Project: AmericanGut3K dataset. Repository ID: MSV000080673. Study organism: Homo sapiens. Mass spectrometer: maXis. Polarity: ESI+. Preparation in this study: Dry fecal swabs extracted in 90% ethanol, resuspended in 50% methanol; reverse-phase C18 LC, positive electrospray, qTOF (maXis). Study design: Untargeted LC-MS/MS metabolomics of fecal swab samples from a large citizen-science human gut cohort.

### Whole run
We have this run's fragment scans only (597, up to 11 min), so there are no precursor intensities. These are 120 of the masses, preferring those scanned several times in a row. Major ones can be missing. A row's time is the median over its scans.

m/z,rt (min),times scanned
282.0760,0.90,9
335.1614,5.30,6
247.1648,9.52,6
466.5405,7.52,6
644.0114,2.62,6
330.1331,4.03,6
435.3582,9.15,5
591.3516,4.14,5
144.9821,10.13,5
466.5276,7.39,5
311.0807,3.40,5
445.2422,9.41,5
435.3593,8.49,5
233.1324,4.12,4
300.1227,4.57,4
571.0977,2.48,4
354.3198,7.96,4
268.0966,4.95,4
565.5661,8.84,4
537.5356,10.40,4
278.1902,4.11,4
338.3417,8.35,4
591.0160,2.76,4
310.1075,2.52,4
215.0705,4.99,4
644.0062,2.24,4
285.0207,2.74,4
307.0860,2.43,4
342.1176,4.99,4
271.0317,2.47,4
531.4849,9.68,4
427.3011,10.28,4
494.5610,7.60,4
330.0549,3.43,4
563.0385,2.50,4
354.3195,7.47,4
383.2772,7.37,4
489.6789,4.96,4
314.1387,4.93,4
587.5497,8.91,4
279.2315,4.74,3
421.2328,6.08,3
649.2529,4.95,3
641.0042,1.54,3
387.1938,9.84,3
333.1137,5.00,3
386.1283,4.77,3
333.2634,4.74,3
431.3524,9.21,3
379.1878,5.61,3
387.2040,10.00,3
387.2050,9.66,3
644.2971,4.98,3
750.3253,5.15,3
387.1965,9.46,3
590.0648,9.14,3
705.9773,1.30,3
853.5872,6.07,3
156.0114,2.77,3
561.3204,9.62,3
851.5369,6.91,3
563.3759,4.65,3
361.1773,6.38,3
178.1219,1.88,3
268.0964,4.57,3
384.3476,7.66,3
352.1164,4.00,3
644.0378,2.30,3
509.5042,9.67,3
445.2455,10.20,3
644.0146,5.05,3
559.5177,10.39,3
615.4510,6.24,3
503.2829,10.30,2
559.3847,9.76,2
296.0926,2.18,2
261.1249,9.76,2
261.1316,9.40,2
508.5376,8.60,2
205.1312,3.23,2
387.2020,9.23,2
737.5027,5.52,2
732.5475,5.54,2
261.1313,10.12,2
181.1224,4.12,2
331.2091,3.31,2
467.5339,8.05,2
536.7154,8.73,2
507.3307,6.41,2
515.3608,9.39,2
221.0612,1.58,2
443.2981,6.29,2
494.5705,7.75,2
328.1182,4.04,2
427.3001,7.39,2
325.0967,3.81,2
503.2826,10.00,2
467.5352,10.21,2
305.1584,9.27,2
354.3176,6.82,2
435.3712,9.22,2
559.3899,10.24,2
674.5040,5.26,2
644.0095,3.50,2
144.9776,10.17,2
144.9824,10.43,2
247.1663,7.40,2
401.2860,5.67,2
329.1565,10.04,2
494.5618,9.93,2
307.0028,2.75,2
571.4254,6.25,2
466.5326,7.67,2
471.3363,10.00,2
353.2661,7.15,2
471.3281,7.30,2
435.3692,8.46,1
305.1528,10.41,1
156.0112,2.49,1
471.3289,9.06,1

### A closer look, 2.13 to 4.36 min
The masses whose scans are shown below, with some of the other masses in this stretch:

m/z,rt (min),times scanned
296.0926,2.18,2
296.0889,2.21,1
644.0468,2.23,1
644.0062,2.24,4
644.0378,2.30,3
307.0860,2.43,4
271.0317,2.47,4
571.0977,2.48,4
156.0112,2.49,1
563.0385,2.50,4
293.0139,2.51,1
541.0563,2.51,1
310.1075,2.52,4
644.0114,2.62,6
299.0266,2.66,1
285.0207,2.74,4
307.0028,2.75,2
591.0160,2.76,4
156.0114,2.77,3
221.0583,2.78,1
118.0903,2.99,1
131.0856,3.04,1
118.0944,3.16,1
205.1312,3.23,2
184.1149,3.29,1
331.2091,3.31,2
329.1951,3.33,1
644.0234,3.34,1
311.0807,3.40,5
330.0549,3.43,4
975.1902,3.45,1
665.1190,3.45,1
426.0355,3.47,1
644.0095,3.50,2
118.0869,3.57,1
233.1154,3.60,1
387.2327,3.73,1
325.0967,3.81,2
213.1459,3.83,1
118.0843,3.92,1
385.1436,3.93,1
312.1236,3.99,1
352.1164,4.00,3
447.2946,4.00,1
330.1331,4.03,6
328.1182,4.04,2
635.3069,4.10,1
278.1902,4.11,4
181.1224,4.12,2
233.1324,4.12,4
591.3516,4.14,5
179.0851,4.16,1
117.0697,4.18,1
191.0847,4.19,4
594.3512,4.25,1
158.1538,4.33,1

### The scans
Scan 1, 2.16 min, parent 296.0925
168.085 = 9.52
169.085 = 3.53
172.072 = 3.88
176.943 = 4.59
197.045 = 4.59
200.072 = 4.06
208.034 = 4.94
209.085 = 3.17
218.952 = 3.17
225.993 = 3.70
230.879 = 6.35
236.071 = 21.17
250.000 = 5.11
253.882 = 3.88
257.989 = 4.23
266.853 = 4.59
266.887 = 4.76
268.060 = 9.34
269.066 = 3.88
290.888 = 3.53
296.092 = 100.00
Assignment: Ion formula probably C17H14NO4+. This scan alone may not settle the call.

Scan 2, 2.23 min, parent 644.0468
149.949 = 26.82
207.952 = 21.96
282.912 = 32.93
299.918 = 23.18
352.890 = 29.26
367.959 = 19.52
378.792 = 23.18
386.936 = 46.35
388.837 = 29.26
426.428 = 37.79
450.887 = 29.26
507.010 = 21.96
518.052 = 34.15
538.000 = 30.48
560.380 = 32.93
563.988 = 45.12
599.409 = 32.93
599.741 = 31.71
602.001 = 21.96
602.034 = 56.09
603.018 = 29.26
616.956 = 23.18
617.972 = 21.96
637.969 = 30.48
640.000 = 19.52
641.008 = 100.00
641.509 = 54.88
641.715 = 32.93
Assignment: Losses from the precursor: C2H2O to 602.034, C3H6 to 602.001.

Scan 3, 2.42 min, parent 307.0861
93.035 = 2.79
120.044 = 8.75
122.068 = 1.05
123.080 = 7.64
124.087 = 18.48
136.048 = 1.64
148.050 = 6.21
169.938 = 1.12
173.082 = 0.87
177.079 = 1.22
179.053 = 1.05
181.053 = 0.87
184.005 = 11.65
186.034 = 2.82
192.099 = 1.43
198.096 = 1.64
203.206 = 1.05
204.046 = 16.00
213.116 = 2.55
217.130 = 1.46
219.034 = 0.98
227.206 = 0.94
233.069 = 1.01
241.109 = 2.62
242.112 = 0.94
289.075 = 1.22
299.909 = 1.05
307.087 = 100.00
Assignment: Likely Cc1cc(C)nc(NS(=O)(=O)c2ccc(NC=O)cc2)n1 (C13H14N4O3S, [M+H]+). Likely class: Benzene and substituted derivatives.
Ranked candidates for C13H14N4O3S [M+H]+:
Cc1cc(C)nc(NS(=O)(=O)c2ccc(NC=O)cc2)n1, p=70%
other, p=30%
Peaks:
m/z 120.044 C7H6NO+ (*c1ccc(NC=O)cc1)
m/z 123.080 C8H11O+
m/z 124.087 C6H10N3+ (*Nc1nc(C)cc(C)n1)
m/z 148.050 C7H6N3O+
m/z 173.082 C9H9N4+
m/z 179.053 C10H11OS+
m/z 181.053 C7H9N4S+
m/z 184.005 C5H4N4O2S+•
m/z 204.046 C9H8N4S+•
m/z 241.109 C13H13N4O+ (loss of H2O2S)
m/z 289.075 C13H13N4O2S+ (loss of H2O)
m/z 307.087 C13H15N4O3S+ precursor

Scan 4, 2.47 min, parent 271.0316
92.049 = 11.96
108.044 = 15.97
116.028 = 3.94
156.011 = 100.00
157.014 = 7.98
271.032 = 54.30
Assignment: C9H10N4O2S2, seen as [M+H]+. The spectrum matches sulfamethizole, Cc1nnc(NS(=O)(=O)c2ccc(N)cc2)s1 (MSI level 2). Belongs to Benzenoids > Benzene and substituted derivatives.
Peaks:
m/z 92.049 C6H6N+ (*c1ccc(N)cc1)
m/z 108.044 C6H6NO+
m/z 116.028 C3H6N3S+
m/z 156.011 C6H6NO2S+ (*S(=O)(=O)c1ccc(N)cc1)
m/z 271.032 C9H11N4O2S2+ precursor

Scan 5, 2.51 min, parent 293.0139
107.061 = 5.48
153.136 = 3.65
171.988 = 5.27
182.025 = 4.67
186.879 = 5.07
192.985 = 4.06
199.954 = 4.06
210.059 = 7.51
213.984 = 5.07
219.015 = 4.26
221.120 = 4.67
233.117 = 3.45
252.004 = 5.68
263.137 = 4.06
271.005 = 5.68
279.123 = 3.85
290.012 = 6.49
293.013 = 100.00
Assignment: Comes out with scan 4, and the two masses fit one molecule, C9H10N4O2S2, as [M+H]+ there and [M+Na]+ here. That would make the ion C9H10N4NaO2S2+.

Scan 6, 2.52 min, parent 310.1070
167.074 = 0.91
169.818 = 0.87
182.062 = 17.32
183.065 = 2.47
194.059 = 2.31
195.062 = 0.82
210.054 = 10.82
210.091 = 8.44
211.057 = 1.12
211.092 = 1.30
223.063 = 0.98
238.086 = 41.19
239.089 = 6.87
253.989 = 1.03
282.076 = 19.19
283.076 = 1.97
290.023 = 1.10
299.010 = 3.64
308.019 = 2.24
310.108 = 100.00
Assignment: Ion formula probably C18H16NO4+.
Peaks:
m/z 194.059 C13H8NO+
m/z 210.054 C13H8NO2+
m/z 210.091 C14H12NO+
m/z 238.086 C15H12NO2+ (loss of C3H4O2)
m/z 282.076 C16H12NO4+ (loss of C2H4)
m/z 310.108 C18H16NO4+ precursor

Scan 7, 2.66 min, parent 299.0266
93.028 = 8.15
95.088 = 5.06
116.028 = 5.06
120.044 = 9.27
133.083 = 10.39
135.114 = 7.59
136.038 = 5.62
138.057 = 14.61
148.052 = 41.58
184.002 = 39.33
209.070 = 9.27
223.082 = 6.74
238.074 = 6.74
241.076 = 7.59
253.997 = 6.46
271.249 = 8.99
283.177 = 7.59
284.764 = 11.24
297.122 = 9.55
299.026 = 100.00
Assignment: Ion formula probably C10H11N4O3S2+.

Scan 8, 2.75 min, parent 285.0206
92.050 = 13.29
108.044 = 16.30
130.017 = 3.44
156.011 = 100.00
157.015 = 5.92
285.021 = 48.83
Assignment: Sulfachloropyridazine, Nc1ccc(S(=O)(=O)Nc2ccc(Cl)nn2)cc1; C10H9ClN4O2S, [M+H]+. No standard was run. Likely class: Benzene and substituted derivatives.
Ranked candidates for C10H9ClN4O2S [M+H]+:
Sulfachloropyridazine, Nc1ccc(S(=O)(=O)Nc2ccc(Cl)nn2)cc1, p=91%
Sulfaclozine, Nc1ccc(S(=O)(=O)Nc2cncc(Cl)n2)cc1, p=4%
other, p=5%
Peaks:
m/z 92.050 C6H6N+ (*c1ccc(N)cc1)
m/z 108.044 C6H6NO+
m/z 156.011 C6H6NO2S+ (*S(=O)(=O)c1ccc(N)cc1)
m/z 285.021 C10H10ClN4O2S+ precursor

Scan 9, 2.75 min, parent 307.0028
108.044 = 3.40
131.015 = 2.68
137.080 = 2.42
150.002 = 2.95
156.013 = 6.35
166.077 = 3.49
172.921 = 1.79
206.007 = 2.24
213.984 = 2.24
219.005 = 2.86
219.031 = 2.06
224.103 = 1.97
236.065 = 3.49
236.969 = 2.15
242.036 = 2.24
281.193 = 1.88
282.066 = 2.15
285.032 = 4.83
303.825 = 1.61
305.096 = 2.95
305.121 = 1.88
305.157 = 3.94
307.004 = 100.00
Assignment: Appears at about the same time as scan 8, and the two masses fit one molecule, C10H9ClN4O2S, as [M+H]+ there and [M+Na]+ here. So this ion is probably C10H9ClN4NaO2S+.

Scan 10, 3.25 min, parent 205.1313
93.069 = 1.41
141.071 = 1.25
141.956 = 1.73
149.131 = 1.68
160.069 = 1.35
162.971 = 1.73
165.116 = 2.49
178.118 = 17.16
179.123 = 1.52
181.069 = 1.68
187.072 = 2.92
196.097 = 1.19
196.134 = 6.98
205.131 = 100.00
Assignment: The ion is C10H18N2NaO+. This scan alone may not settle the call.

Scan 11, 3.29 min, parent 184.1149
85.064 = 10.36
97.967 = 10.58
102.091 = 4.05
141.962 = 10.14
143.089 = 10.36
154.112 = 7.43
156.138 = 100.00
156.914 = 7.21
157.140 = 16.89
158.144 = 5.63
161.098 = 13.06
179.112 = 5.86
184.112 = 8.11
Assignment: Reads as inorganic or metal-containing ion. This scan alone may not settle the call.

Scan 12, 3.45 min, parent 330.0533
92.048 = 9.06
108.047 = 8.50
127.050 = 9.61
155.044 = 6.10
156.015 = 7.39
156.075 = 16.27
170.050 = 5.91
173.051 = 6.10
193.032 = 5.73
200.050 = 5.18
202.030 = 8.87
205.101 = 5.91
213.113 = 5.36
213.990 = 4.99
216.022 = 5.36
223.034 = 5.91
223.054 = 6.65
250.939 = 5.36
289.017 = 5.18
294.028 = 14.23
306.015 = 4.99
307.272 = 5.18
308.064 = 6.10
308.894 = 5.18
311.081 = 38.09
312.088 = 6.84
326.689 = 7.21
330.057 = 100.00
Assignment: Small ions: 127.050 C5H7N2O2+.

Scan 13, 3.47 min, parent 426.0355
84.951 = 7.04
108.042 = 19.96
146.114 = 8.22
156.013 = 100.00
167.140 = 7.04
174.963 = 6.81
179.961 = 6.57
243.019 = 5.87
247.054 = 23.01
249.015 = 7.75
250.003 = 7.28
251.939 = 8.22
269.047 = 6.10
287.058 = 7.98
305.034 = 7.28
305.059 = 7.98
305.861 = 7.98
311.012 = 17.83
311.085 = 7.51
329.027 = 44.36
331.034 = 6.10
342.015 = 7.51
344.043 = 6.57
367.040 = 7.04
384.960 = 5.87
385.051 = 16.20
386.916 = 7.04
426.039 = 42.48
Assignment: Ion C15H16N5O4S3+, likely [M+H]+ of C15H15N5O4S3; structure open. This scan alone may not settle the call.
Ranked candidates for C15H15N5O4S3 [M+H]+:
Cc1nnc(NS(=O)(=O)c2ccc(NS(=O)(=O)c3ccc(N)cc3)cc2)s1 (in silico), p=16%
other, p=84%
Peaks:
m/z 174.963 C4H3N2O2S2+
m/z 243.019 C7H7N4O4S+
m/z 247.054 C12H11N2O2S+
m/z 269.047 C13H9N4OS+
m/z 287.058 C13H11N4O2S+
m/z 305.034 C12H9N4O4S+
m/z 305.059 C14H13N2O4S+
m/z 311.012 C10H9N5O3S2+•
m/z 329.027 C15H11N3O2S2+•
m/z 342.015 C11H12N5O2S3+ (loss of C4H4O2)
m/z 344.043 C14H10N5O4S+
m/z 426.039 C15H16N5O4S3+ precursor

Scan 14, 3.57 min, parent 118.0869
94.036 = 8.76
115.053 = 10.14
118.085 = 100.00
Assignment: Ion formula probably C5H12NO2+. This scan alone may not settle the call.

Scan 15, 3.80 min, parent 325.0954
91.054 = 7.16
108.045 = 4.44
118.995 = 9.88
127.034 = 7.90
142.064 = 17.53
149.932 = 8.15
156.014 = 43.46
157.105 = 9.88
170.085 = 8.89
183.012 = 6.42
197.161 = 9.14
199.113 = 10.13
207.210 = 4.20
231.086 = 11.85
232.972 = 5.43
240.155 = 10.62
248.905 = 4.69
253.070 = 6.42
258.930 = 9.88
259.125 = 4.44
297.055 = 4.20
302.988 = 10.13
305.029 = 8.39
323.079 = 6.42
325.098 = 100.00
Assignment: Ion formula probably C13H17N4O4S+. This scan alone may not settle the call.

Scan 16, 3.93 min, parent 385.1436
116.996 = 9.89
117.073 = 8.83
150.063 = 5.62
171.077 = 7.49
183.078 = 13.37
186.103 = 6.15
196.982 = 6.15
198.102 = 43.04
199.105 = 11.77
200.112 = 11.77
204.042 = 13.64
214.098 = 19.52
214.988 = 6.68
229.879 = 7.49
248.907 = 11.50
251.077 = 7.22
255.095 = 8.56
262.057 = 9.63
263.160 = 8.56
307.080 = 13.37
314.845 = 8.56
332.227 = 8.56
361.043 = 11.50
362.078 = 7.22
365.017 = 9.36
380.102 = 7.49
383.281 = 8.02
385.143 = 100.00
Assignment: Ion formula probably C18H21N6O2S+. This scan alone may not settle the call.

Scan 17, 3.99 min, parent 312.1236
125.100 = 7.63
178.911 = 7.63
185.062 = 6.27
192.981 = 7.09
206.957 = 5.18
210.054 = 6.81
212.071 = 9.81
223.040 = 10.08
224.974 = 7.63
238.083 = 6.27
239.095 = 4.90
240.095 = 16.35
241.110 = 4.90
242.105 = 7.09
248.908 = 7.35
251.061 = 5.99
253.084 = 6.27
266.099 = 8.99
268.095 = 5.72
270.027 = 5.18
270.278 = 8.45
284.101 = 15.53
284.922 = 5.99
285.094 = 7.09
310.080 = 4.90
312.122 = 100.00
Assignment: Ion formula probably C18H18NO4+. This scan alone may not settle the call.

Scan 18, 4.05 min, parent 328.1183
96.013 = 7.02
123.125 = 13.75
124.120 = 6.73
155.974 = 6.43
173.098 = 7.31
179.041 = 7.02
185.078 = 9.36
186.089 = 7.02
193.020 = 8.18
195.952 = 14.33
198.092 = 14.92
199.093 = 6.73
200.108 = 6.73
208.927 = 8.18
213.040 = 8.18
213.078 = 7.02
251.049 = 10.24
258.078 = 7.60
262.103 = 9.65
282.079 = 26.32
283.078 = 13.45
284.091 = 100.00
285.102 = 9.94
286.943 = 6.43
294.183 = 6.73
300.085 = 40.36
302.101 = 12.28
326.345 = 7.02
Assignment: Ion formula probably C18H18NO5+. This scan alone may not settle the call.
Peaks:
m/z 198.092 C13H12NO+
m/z 284.091 C16H14NO4+ (loss of C2H4O)
m/z 300.085 C16H14NO5+ (loss of C2H4)
m/z 302.101 C16H16NO5+ (loss of C2H2)

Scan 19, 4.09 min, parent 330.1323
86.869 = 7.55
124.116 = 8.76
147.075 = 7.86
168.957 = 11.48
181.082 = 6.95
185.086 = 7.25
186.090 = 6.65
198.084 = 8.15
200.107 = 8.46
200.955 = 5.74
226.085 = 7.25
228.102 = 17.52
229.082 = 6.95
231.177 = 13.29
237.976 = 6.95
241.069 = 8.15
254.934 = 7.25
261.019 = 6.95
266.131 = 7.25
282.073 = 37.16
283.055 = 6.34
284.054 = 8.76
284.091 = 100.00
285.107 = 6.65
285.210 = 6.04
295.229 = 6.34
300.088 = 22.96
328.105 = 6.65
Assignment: Ion formula probably C18H20NO5+.
Ranked candidates for C18H19NO5 [M+H]+:
Melicopicine, COc1c(OC)c(OC)c2c(c1OC)c(=O)c1ccccc1n2C, p=25%
other, p=75%
Peaks:
m/z 200.107 C13H14NO+
m/z 226.085 C14H12NO2+
m/z 228.102 C14H14NO2+
m/z 284.091 C16H14NO4+ (loss of C2H6O)

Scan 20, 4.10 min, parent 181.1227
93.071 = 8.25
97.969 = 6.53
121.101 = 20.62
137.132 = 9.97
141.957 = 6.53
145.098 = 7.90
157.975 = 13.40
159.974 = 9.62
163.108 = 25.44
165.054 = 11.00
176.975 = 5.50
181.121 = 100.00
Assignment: The ion is C11H17O2+.

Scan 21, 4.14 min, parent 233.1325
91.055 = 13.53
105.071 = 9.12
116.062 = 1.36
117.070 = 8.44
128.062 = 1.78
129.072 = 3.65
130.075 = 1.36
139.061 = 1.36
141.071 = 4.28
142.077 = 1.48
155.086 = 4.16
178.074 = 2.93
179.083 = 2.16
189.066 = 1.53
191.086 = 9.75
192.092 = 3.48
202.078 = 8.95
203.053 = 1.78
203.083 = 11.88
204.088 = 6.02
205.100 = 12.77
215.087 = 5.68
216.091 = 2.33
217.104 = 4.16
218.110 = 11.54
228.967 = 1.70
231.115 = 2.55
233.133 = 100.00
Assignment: The ion is C18H17+.

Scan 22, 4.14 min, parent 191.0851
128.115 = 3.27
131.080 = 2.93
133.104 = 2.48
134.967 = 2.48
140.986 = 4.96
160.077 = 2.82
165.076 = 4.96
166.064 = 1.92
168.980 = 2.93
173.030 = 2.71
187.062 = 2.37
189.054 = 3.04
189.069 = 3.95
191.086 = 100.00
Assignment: Ion formula probably C15H11+. This scan alone may not settle the call.

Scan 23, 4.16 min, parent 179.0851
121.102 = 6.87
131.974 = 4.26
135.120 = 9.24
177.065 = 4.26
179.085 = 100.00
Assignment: Ion formula probably C14H11+.

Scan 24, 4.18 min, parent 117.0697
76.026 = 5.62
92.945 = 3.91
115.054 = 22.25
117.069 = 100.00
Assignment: The ion is C9H9+.

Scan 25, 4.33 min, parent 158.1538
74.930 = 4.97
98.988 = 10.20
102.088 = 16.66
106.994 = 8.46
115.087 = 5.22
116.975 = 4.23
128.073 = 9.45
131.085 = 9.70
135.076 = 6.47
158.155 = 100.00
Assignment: Ion formula probably C9H20NO+.

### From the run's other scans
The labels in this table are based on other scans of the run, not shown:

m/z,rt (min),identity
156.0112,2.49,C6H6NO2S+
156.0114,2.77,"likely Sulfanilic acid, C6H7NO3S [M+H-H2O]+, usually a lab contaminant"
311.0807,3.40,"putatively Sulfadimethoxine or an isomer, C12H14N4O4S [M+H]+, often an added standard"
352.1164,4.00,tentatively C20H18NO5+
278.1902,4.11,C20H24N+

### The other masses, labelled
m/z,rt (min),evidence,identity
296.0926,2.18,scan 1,tentatively C17H14NO4+
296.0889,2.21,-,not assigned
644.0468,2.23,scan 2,not assigned
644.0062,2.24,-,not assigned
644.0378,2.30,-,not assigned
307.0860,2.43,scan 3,"likely Cc1cc(C)nc(NS(=O)(=O)c2ccc(NC=O)cc2)n1, C13H14N4O3S [M+H]+"
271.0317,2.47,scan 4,"putatively sulfamethizole, C9H10N4O2S2 [M+H]+, often an added standard"
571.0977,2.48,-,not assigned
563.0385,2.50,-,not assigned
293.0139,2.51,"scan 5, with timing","probably [M+Na]+ of the molecule that gives 271.0317 (putatively sulfamethizole), often an added standard"
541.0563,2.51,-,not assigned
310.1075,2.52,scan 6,tentatively C18H16NO4+
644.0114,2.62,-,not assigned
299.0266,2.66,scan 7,tentatively C10H11N4O3S2+
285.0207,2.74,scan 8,"Sulfachloropyridazine, C10H9ClN4O2S [M+H]+, often an added standard"
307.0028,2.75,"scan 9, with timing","probably [M+Na]+ of the molecule that gives 285.0207 (Sulfachloropyridazine), often an added standard"
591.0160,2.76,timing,"probably [2M+Na]+ of the molecule that gives 285.0207 (Sulfachloropyridazine), often an added standard"
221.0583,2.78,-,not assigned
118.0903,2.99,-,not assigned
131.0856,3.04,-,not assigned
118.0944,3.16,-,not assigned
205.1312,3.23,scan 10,probably C10H18N2NaO+
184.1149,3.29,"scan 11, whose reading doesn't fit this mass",not assigned
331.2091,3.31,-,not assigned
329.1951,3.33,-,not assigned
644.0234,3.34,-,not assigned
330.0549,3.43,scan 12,not assigned
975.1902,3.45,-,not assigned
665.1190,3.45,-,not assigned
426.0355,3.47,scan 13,probably C15H15N5O4S3 [M+H]+
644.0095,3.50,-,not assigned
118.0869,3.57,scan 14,tentatively C5H12NO2+
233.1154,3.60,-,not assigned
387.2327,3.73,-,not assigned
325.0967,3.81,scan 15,tentatively C13H17N4O4S+
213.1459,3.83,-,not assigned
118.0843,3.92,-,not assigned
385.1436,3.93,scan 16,tentatively C18H21N6O2S+
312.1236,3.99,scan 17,tentatively C18H18NO4+
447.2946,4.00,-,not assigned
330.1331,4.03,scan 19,tentatively C18H20NO5+
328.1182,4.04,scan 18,tentatively C18H18NO5+
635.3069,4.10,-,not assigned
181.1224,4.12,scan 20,probably C11H17O2+
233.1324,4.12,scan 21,probably C18H17+
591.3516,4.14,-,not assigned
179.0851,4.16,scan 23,tentatively C14H11+
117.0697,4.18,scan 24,probably C9H9+
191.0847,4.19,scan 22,tentatively C15H11+
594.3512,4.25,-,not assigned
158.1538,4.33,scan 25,tentatively C9H20NO+

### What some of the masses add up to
- At 2.47 min, 2 masses probably come from one molecule, putatively sulfamethizole (C9H10N4O2S2), often an added standard: 271.0317 [M+H]+ and 293.0139 [M+Na]+.
- At 2.74 min, 3 masses probably come from one molecule, Sulfachloropyridazine (C10H9ClN4O2S), often an added standard: 285.0207 [M+H]+, 307.0028 [M+Na]+ and 591.0160 [2M+Na]+.